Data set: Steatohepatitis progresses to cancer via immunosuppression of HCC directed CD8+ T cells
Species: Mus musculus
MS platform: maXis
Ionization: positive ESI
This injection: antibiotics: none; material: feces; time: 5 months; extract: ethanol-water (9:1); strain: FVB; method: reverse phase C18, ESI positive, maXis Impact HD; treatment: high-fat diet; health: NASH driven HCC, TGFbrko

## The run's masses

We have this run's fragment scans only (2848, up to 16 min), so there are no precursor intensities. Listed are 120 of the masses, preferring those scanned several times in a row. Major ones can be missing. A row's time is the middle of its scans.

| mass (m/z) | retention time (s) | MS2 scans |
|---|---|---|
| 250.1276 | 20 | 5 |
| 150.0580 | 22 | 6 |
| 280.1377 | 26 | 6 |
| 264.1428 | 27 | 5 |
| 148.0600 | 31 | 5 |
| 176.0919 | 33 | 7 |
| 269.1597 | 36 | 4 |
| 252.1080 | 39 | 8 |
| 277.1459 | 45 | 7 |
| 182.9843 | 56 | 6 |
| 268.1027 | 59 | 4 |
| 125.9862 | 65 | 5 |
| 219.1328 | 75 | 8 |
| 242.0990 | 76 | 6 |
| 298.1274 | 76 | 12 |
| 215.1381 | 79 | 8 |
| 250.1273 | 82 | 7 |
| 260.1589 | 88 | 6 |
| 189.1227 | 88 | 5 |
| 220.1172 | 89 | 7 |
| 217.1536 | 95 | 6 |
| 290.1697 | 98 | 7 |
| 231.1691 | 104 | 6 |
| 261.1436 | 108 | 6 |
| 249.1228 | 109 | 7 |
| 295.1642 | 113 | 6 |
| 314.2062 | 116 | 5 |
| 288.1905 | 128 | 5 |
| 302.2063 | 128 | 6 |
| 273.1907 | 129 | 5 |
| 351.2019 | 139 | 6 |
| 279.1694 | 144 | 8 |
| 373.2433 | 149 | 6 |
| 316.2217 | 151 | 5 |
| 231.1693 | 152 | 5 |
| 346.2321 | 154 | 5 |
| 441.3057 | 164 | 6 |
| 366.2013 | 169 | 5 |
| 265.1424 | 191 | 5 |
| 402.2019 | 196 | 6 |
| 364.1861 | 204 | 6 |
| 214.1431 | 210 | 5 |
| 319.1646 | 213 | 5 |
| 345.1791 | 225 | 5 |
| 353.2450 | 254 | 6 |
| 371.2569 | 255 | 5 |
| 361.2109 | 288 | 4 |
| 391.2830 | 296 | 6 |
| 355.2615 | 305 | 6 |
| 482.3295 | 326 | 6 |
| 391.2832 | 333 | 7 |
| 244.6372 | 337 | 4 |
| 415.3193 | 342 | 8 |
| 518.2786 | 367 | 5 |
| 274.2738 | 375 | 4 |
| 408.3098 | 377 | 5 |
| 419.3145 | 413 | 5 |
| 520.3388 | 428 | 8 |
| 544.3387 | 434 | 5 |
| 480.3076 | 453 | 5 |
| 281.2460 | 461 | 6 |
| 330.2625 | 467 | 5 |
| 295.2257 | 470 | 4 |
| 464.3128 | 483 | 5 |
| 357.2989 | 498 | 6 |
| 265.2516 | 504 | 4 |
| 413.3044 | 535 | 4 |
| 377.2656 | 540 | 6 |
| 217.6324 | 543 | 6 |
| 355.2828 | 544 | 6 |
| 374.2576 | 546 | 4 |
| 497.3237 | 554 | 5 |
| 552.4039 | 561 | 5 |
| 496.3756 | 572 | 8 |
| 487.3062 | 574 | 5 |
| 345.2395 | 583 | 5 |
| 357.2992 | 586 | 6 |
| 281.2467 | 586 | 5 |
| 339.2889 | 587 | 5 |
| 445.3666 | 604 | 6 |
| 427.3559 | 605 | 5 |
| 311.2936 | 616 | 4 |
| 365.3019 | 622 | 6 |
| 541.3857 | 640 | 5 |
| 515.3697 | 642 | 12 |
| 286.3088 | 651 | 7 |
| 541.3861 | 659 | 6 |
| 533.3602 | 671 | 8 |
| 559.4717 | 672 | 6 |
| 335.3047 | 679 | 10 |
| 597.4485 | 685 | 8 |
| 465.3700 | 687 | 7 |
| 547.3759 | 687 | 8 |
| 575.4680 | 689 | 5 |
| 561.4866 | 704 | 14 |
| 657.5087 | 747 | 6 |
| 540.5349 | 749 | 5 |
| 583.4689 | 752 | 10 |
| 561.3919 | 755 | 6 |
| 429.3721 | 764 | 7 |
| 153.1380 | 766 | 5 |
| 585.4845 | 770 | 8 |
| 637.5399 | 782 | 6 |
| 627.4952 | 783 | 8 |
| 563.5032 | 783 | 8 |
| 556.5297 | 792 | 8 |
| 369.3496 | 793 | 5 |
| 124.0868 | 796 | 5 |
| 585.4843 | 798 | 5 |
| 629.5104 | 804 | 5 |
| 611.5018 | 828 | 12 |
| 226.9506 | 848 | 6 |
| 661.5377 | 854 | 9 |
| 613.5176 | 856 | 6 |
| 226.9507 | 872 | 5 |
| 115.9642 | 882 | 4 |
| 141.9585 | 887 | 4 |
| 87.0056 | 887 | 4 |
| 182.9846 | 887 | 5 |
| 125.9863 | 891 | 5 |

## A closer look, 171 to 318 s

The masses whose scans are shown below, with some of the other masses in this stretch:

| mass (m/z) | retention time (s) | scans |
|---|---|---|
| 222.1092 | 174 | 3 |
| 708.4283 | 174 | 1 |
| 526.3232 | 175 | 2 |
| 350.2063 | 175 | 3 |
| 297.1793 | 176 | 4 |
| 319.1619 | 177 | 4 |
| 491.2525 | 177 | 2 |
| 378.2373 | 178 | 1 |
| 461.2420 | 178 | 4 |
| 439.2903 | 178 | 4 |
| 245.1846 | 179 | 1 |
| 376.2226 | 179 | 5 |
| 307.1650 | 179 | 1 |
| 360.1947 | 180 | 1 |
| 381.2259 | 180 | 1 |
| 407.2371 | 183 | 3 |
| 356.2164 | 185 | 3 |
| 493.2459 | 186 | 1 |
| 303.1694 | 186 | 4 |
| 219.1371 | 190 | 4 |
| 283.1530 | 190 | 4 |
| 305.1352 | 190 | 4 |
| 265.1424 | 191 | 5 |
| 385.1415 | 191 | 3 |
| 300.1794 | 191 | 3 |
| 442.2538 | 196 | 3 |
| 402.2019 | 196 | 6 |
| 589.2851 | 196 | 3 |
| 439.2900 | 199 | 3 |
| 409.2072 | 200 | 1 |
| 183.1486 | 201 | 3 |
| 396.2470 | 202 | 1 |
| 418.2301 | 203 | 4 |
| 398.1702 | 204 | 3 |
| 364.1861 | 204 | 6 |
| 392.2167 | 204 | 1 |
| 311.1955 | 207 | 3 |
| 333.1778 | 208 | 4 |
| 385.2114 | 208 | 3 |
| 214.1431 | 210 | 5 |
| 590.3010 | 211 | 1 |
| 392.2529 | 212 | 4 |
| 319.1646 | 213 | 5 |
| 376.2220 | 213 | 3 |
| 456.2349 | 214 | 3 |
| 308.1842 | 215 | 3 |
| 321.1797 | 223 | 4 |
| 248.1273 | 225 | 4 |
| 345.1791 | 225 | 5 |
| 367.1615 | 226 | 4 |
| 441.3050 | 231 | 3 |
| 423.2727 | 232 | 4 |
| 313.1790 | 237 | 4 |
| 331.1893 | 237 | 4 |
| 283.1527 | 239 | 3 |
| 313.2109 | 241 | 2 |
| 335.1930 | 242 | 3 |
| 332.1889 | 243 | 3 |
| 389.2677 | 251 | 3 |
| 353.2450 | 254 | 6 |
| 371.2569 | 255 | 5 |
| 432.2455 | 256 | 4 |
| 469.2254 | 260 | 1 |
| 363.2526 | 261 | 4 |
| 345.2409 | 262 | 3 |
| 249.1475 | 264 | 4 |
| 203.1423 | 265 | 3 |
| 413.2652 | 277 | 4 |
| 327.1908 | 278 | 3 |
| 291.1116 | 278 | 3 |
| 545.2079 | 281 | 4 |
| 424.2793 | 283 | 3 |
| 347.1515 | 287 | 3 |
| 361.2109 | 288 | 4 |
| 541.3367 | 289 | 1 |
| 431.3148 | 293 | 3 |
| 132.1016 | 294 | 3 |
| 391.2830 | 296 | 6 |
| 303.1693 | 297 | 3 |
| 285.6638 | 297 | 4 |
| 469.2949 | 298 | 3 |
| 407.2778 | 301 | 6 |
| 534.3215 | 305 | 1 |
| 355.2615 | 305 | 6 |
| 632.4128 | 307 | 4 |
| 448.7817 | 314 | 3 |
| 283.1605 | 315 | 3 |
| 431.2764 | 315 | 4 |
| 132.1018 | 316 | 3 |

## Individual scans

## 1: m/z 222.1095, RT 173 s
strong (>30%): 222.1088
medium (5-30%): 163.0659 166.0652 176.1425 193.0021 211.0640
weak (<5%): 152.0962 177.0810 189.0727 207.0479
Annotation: The ion is C10H17NNaO3+. Another ion of the same compound would help confirm this.

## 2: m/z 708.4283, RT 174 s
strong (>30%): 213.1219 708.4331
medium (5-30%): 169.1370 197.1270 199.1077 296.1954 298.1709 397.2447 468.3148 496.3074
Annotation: Likely CC(C)C(NC(=O)C(NC(=O)C1CCCN1C(=O)C(N)C(C)O)C(C)C)C(=O)NC(C(=O)N1CCCC1C(=O)N1CCCC1C(=O)O)C(C)C or a close isomer (C34H57N7O9, [M+H]+). Class: Polypeptides. This scan alone may not settle the call.
Fragment ions:
  199.1077 C9H15N2O3+
  296.1954 C15H26N3O3+
  298.1709 C9H24N5O6+
  708.4331 C34H58N7O9+ precursor

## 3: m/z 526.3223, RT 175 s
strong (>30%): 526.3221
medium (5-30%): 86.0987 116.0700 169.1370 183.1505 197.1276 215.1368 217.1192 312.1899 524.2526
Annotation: Ion formula probably C25H44N5O7+.
Fragment ions:
  116.0700 C5H10NO2+
  197.1276 C10H17N2O2+
  217.1192 C9H17N2O4+
  526.3221 C25H44N5O7+ precursor

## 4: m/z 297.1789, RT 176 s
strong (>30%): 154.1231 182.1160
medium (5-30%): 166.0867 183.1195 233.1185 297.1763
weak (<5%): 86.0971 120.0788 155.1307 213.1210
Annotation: Likely formula C15H24N2O4 ([M+H]+, ion C15H25N2O4+).
Fragment ions:
  154.1231 C9H16NO+
  166.0867 C9H12NO2+
  182.1160 C10H16NO2+
  233.1185 C14H17O3+

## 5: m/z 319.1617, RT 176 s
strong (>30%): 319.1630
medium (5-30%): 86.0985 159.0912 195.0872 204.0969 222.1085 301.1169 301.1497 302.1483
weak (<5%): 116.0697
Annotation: Elutes with scan 4, and the two masses fit one molecule, C15H24N2O4, as [M+H]+ there and [M+Na]+ here. The ion is then C15H24N2NaO4+.
Fragment ions:
  116.0697 C5H10NO2+
  159.0912 C10H11N2+
  222.1085 C10H17NNaO3+
  301.1497 C15H22N2NaO3+
  319.1630 C15H24N2NaO4+ precursor

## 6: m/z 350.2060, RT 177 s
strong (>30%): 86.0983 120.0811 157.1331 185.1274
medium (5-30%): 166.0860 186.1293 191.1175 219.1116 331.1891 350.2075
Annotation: Tentatively Ala-Leu-Phe, CC(C)CC(NC(=O)C(C)N)C(=O)NC(Cc1ccccc1)C(=O)O or a related isomer (C18H27N3O4, [M+H]+). Class: Polypeptides.
Candidates for C18H27N3O4 [M+H]+, with the chance of each:
  Ala-Leu-Phe, CC(C)CC(NC(=O)C(C)N)C(=O)NC(Cc1ccccc1)C(=O)O, p=40%
  Ala-Ile-Phe, CCC(C)C(NC(=O)C(C)N)C(=O)NC(Cc1ccccc1)C(=O)O, p=4%
  Ala-Phe-Leu, CC(C)CC(NC(=O)C(Cc1ccccc1)NC(=O)C(C)N)C(=O)O, p=3%
  something else, p=53%
Fragment ions:
  120.0811 C8H10N+
  157.1331 C8H17N2O+
  166.0860 C9H12NO2+
  185.1274 C9H17N2O2+
  191.1175 C11H15N2O+
  219.1116 C12H15N2O2+
  350.2075 C18H28N3O4+ precursor

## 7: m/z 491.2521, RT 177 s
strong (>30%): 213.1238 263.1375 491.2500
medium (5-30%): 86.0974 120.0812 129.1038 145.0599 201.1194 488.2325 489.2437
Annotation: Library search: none. Formula candidates: C29H35N2O5+ 0.09. Low-mass fragments fit 145.0599 C5H9N2O3+, 120.0812 C8H10N+, 86.0974 C5H12N+.

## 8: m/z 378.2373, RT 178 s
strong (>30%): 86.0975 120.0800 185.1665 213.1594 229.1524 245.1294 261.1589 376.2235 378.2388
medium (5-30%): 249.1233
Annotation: Ion formula probably C20H32N3O4+.
Candidates for C20H31N3O4 [M+H]+, with the chance of each:
  Phe-Leu-Val, CC(C)CC(NC(=O)C(N)Cc1ccccc1)C(=O)NC(C(=O)O)C(C)C, p=5%
  Phe-Ile-Val, CCC(C)C(NC(=O)C(N)Cc1ccccc1)C(=O)NC(C(=O)O)C(C)C, p=5%
  Leu-Phe-Val, CC(C)CC(N)C(=O)NC(Cc1ccccc1)C(=O)NC(C(=O)O)C(C)C, p=3%
  something else, p=87%
Fragment ions:
  86.0975 C5H12N+
  120.0800 C8H10N+
  213.1594 C11H21N2O2+
  245.1294 C14H17N2O2+
  249.1233 C13H17N2O3+
  261.1589 C15H21N2O2+
  378.2388 C20H32N3O4+ precursor

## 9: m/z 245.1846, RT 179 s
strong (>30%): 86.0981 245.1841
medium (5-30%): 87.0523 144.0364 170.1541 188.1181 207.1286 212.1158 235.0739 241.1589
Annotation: Likely formula C12H24N2O3 ([M+H]+, ion C12H25N2O3+). Much of the strong signal is not assigned to this ion.

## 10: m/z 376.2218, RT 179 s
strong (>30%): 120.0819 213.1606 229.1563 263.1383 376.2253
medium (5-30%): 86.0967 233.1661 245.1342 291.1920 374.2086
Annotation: Ion formula probably C20H30N3O4+.
Candidates for C20H29N3O4 [M+H]+, with the chance of each:
  Phe-Pro-Ile, CCC(C)C(NC(=O)C1CCCN1C(=O)C(N)Cc1ccccc1)C(=O)O, p=17%
  Leu-Phe-Pro, CC(C)CC(N)C(=O)NC(Cc1ccccc1)C(=O)N1CCCC1C(=O)O, p=5%
  Ile-Phe-Pro, CCC(C)C(N)C(=O)NC(Cc1ccccc1)C(=O)N1CCCC1C(=O)O, p=3%
  something else, p=75%
Fragment ions:
  86.0967 C5H12N+
  120.0819 C8H10N+
  213.1606 C11H21N2O2+
  233.1661 C14H21N2O+
  245.1342 C19H17+
  263.1383 C14H19N2O3+
  376.2253 C20H30N3O4+ precursor

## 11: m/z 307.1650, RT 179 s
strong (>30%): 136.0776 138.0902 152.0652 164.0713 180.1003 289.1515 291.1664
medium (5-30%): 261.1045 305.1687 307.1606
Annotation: Ion formula probably C16H23N2O4+.

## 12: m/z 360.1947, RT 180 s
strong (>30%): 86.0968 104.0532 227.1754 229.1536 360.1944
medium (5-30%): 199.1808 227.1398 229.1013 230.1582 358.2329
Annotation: Ion formula probably C16H30N3O4S+.
Candidates for C16H29N3O4S [M+H]+, with the chance of each:
  Met-Pro-Ile, CCC(C)C(NC(=O)C1CCCN1C(=O)C(N)CCSC)C(=O)O, p=6%
  Met-Pro-Leu, CSCCC(N)C(=O)N1CCCC1C(=O)NC(CC(C)C)C(=O)O, p=4%
  something else, p=90%
Fragment ions:
  86.0968 C5H12N+
  104.0532 C4H10NS+
  199.1808 C11H23N2O+
  227.1398 C11H19N2O3+
  227.1754 C12H23N2O2+
  229.1013 C10H17N2O2S+
  229.1536 C11H21N2O3+
  360.1944 C16H30N3O4S+ precursor

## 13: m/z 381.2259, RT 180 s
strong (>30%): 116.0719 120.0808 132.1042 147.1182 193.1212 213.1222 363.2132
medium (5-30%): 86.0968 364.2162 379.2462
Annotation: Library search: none. Formula: undetermined. Low-mass fragments fit 120.0808 C8H10N+, 86.0968 C5H12N+.

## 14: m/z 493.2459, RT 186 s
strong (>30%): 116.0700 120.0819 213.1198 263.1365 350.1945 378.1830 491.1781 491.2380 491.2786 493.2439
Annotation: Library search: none. Formula: undetermined. Low-mass fragments fit 120.0819 C8H10N+, 116.0700 C5H10NO2+.

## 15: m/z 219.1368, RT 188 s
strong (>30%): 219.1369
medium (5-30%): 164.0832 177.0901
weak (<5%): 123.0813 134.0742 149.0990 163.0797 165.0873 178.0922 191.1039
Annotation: The ion is C14H19O2+.
Fragment ions:
  123.0813 C8H11O+
  177.0901 C11H13O2+
  219.1369 C14H19O2+ precursor

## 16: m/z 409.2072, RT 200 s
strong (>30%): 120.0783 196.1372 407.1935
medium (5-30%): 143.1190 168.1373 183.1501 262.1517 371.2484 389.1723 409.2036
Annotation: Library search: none. Formula: undetermined. Low-mass fragments fit 143.1190 C7H15N2O+.

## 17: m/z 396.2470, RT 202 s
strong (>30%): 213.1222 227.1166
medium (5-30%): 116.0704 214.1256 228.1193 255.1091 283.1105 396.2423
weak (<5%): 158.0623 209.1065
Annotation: Likely formula C20H33N3O5 ([M+H]+, ion C20H34N3O5+). Class: Polypeptides.
Candidates for C20H33N3O5 [M+H]+, with the chance of each:
  CCCC(=O)NC(C(=O)N1CCCC1C(=O)N1CCCC1C(=O)O)C(C)CC (in silico), p=16%
  something else, p=84%
Fragment ions:
  116.0704 C5H10NO2+
  209.1065 C14H13N2+
  213.1222 C10H17N2O3+

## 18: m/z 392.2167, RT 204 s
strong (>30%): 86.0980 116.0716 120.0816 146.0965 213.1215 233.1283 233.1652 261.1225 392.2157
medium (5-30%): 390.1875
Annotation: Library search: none. Formula candidates: C20H30N3O5+ 0.08. Low-mass fragments fit 146.0965 C10H12N+, 120.0816 C8H10N+, 116.0716 C5H10NO2+.

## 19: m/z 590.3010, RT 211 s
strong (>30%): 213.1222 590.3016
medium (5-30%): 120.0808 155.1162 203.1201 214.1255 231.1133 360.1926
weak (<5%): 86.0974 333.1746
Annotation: Likely formula C29H43N5O6S ([M+H]+, ion C29H44N5O6S+). Class: Polypeptides.
Candidates for C29H43N5O6S [M+H]+, with the chance of each:
  CSCCC(NC(=O)C(N)C(C)C)C(=O)NC(Cc1ccccc1)C(=O)N1CCCC1C(=O)N1CCCC1C(=O)O (in silico), p=20%
  something else, p=80%
Fragment ions:
  86.0974 C5H12N+
  120.0808 C8H10N+
  203.1201 C9H19N2OS+
  213.1222 C10H17N2O3+
  231.1133 C13H15N2O2+
  590.3016 C29H44N5O6S+ precursor

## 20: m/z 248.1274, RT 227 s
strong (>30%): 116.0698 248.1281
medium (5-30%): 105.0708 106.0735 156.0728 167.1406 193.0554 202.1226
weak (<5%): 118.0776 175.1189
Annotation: Likely formula C14H17NO3 ([M+H]+, ion C14H18NO3+). Class: Carboxylic acids and derivatives.
Candidates for C14H17NO3 [M+H]+, with the chance of each:
  1-(3-phenylpropanoyl)pyrrolidine-2-carboxylic acid, O=C(O)C1CCCN1C(=O)CCc1ccccc1, p=35%
  something else, p=65%
Fragment ions:
  105.0708 C8H9+
  116.0698 C5H10NO2+
  202.1226 C13H16NO+
  248.1281 C14H18NO3+ precursor

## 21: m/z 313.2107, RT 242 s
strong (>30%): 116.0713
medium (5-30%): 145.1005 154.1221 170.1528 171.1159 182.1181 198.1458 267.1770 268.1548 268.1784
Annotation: Likely formula C16H28N2O4 ([M+H]+, ion C16H29N2O4+). Class: Carboxylic acids and derivatives.
Fragment ions:
  116.0713 C5H10NO2+
  145.1005 C11H13+
  154.1221 C9H16NO+
  170.1528 C10H20NO+
  171.1159 C13H15+
  182.1181 C10H16NO2+
  268.1548 C14H22NO4+

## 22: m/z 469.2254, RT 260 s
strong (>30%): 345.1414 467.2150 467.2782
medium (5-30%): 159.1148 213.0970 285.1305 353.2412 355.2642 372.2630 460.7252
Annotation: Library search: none. Formula: undetermined.

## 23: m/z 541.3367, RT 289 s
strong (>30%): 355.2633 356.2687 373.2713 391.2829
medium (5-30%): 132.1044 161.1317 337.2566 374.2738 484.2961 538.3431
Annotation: The ion is C29H49O9+. Class: Steroids and steroid derivatives.
Fragment ions:
  161.1317 C12H17+
  337.2566 C17H37O6+
  373.2713 C24H37O3+
  391.2829 C24H39O4+

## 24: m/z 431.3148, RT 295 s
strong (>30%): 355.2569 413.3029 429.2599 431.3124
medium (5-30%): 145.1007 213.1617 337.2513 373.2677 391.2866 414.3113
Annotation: The ion is C27H43O4+.
Fragment ions:
  145.1007 C11H13+
  213.1617 C16H21+
  337.2513 C24H33O+
  391.2866 C24H39O4+
  413.3029 C27H41O3+
  431.3124 C27H43O4+ precursor

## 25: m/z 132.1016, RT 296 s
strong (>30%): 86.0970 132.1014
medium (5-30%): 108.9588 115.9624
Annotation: Likely formula C6H13NO2 ([M+H]+, ion C6H14NO2+). Class: Carboxylic acids and derivatives.
Fragment ions:
  86.0970 C5H12N+
  132.1014 C6H14NO2+ precursor

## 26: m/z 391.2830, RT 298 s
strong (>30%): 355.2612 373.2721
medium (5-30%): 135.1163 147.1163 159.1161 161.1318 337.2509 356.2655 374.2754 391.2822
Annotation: The ion is C24H39O4+. Class: Steroids and steroid derivatives.
Fragment ions:
  135.1163 C10H15+
  147.1163 C11H15+
  159.1161 C12H15+
  161.1318 C12H17+
  337.2509 C24H33O+
  355.2612 C24H35O2+
  373.2721 C24H37O3+
  391.2822 C24H39O4+ precursor

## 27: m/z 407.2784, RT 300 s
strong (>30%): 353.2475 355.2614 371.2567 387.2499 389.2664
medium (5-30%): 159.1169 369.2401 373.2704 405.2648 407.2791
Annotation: The ion is C24H39O5+.
Fragment ions:
  159.1169 C12H15+
  353.2475 C24H33O2+
  371.2567 C24H35O3+
  389.2664 C24H37O4+
  407.2791 C24H39O5+ precursor

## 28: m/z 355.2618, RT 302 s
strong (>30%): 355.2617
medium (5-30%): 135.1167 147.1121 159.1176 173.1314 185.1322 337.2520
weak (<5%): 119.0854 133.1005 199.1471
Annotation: The ion is C24H35O2+.
Fragment ions:
  119.0854 C9H11+
  133.1005 C10H13+
  135.1167 C10H15+
  159.1176 C12H15+
  173.1314 C13H17+
  185.1322 C14H17+
  199.1471 C15H19+
  337.2520 C24H33O+
  355.2617 C24H35O2+ precursor

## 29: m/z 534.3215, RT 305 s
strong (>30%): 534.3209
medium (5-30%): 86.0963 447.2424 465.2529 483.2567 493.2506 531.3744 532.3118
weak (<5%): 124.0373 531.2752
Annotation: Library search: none. Formula: undetermined. Low-mass fragments fit 86.0963 C5H12N+.

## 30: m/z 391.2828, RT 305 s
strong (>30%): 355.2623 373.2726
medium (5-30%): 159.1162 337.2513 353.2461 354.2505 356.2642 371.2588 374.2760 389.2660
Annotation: The ion is C24H39O4+. Class: Steroids and steroid derivatives.
Fragment ions:
  159.1162 C12H15+
  337.2513 C24H33O+
  355.2623 C24H35O2+
  373.2726 C24H37O3+

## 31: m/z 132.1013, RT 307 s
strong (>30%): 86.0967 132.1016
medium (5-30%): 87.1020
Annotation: Likely formula C6H13NO2 ([M+H]+, ion C6H14NO2+). Class: Carboxylic acids and derivatives.
Candidates for C6H13NO2 [M+H]+, with the chance of each:
  Leucine, CC(C)CC(N)C(=O)O, p=28%
  Isoleucine, CCC(C)C(N)C(=O)O, p=8%
  something else, p=64%
Fragment ions:
  86.0967 C5H12N+
  132.1016 C6H14NO2+ precursor

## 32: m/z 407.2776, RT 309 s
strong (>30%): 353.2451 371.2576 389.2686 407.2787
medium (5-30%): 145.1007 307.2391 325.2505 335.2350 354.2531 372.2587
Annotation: The ion is C24H39O5+. Class: Steroids and steroid derivatives.
Fragment ions:
  145.1007 C11H13+
  307.2391 C23H31+
  325.2505 C23H33O+
  335.2350 C24H31O+
  353.2451 C24H33O2+
  371.2576 C24H35O3+
  389.2686 C24H37O4+
  407.2787 C24H39O5+ precursor

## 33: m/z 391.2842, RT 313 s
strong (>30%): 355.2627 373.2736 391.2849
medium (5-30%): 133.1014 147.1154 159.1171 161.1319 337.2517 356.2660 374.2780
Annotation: The ion is C24H39O4+. Class: Steroids and steroid derivatives.
Fragment ions:
  133.1014 C10H13+
  147.1154 C11H15+
  159.1171 C12H15+
  161.1319 C12H17+
  337.2517 C24H33O+
  355.2627 C24H35O2+
  373.2736 C24H37O3+
  391.2849 C24H39O4+ precursor

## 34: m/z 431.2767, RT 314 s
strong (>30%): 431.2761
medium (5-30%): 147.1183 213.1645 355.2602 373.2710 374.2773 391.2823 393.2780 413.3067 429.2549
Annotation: The ion is C24H40NaO5+.
Fragment ions:
  213.1645 C16H21+
  431.2761 C24H40NaO5+ precursor

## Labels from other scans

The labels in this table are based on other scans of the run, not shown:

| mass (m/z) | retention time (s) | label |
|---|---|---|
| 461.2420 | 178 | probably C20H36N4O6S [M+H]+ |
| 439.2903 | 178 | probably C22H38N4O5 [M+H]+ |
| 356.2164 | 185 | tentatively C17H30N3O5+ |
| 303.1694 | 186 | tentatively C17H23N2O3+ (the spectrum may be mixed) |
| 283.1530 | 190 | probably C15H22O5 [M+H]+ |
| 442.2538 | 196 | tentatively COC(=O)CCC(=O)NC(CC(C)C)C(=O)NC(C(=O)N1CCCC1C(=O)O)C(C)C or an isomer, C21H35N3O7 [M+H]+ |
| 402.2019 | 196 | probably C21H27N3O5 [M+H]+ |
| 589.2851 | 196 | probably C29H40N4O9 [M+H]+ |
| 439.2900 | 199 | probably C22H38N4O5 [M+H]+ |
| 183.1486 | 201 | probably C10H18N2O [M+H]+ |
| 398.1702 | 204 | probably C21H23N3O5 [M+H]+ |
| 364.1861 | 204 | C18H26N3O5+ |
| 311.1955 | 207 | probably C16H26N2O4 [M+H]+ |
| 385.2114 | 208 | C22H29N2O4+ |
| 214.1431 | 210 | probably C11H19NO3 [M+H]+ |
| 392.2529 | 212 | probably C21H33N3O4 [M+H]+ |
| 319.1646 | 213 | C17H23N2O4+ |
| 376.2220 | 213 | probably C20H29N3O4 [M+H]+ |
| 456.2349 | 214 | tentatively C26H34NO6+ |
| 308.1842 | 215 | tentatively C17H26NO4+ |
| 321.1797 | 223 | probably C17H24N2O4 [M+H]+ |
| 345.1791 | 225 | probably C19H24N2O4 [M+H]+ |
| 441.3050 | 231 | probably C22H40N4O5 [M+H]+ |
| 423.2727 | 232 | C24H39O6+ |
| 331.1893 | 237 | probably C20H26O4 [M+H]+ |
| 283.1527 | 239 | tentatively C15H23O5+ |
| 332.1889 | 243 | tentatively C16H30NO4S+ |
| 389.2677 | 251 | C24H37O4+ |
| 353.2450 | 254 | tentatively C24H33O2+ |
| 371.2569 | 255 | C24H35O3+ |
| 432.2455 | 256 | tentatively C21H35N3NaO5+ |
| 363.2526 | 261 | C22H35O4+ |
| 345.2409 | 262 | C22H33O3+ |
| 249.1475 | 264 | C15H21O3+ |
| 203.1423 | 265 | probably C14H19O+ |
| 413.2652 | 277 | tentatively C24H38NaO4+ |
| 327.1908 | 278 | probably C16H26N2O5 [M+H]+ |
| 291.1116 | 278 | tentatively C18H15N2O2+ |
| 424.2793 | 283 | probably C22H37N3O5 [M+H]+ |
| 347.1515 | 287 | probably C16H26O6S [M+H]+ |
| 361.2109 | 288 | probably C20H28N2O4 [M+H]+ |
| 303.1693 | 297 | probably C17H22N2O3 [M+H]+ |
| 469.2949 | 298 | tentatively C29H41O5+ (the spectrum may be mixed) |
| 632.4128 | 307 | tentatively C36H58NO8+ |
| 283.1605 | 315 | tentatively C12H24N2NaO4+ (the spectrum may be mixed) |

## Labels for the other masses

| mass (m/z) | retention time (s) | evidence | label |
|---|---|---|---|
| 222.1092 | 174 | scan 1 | probably C10H17NNaO3+ |
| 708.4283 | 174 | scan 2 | likely CC(C)C(NC(=O)C(NC(=O)C1CCCN1C(=O)C(N)C(C)O)C(C)C)C(=O)NC(C(=O)N1CCCC1C(=O)N1CCCC1C(=O)O)C(C)C or an isomer, C34H57N7O9 [M+H]+ |
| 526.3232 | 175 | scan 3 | tentatively C25H44N5O7+ |
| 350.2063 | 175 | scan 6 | tentatively Ala-Leu-Phe or an isomer, C18H27N3O4 [M+H]+ |
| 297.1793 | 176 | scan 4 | probably C15H24N2O4 [M+H]+ |
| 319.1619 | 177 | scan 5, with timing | probably [M+Na]+ of the molecule that gives 297.1793 (C15H24N2O4) |
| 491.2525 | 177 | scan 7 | unassigned |
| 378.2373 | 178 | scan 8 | tentatively C20H32N3O4+ |
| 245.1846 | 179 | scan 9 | probably C12H24N2O3 [M+H]+ (the spectrum may be mixed) |
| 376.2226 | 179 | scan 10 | tentatively C20H30N3O4+ |
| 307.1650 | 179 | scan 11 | tentatively C16H23N2O4+ |
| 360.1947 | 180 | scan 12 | tentatively C16H30N3O4S+ |
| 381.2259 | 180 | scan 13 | unassigned |
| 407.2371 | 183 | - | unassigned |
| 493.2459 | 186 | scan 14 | unassigned |
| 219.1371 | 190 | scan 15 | C14H19O2+ |
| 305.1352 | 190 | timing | probably [M+Na]+ of the molecule that gives 283.1530 (C15H22O5) |
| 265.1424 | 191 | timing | probably [M+H-H2O]+ of the molecule that gives 283.1530 (C15H22O5) |
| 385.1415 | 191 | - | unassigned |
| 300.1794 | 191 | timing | probably [M+NH4]+ of the molecule that gives 283.1530 (C15H22O5) |
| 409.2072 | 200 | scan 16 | unassigned |
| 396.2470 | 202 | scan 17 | probably C20H33N3O5 [M+H]+ |
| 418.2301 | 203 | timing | probably [M+Na]+ of the molecule that gives 396.2470 (C20H33N3O5) |
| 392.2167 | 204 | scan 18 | unassigned |
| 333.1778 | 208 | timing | probably [M+Na]+ of the molecule that gives 311.1955 (C16H26N2O4) |
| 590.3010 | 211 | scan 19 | probably C29H43N5O6S [M+H]+ |
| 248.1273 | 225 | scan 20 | probably C14H17NO3 [M+H]+ |
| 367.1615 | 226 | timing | probably [M+Na]+ of the molecule that gives 345.1791 (C19H24N2O4) |
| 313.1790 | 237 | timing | probably [M+H-H2O]+ of the molecule that gives 331.1893 (C20H26O4) |
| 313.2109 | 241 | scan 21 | probably C16H28N2O4 [M+H]+ |
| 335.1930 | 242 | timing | probably [M+Na]+ of the molecule that gives 313.2109 (C16H28N2O4) |
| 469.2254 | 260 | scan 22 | unassigned |
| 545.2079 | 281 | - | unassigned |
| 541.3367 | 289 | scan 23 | C29H49O9+ |
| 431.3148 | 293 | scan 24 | C27H43O4+ |
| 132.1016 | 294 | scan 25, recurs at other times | probably C6H13NO2 [M+H]+ (perhaps background, or a peak's tail) |
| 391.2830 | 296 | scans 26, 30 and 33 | C24H39O4+ |
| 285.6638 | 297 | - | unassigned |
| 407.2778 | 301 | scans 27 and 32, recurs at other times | C24H39O5+ (perhaps background, or a peak's tail) |
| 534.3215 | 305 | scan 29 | unassigned |
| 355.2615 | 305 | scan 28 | C24H35O2+ |
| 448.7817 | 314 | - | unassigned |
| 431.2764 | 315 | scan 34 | C24H40NaO5+ |
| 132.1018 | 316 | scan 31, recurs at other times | probably C6H13NO2 [M+H]+ (perhaps background, or a peak's tail) |

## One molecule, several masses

- At 176 s, 2 masses probably come from one molecule, C15H24N2O4: 297.1793 [M+H]+ and 319.1619 [M+Na]+.
- At 190 s, 4 masses probably come from one molecule, C15H22O5: 283.1530 [M+H]+, 305.1352 [M+Na]+, 300.1794 [M+NH4]+ and 265.1424 [M+H-H2O]+.
- At 202 s, 2 masses probably come from one molecule, C20H33N3O5: 396.2470 [M+H]+ and 418.2301 [M+Na]+.
- At 207 s, 2 masses probably come from one molecule, C16H26N2O4: 311.1955 [M+H]+ and 333.1778 [M+Na]+.
- At 225 s, 2 masses probably come from one molecule, C19H24N2O4: 345.1791 [M+H]+ and 367.1615 [M+Na]+.
- At 237 s, 2 masses probably come from one molecule, C20H26O4: 331.1893 [M+H]+ and 313.1790 [M+H-H2O]+.
- At 241 s, 2 masses probably come from one molecule, C16H28N2O4: 313.2109 [M+H]+ and 335.1930 [M+Na]+.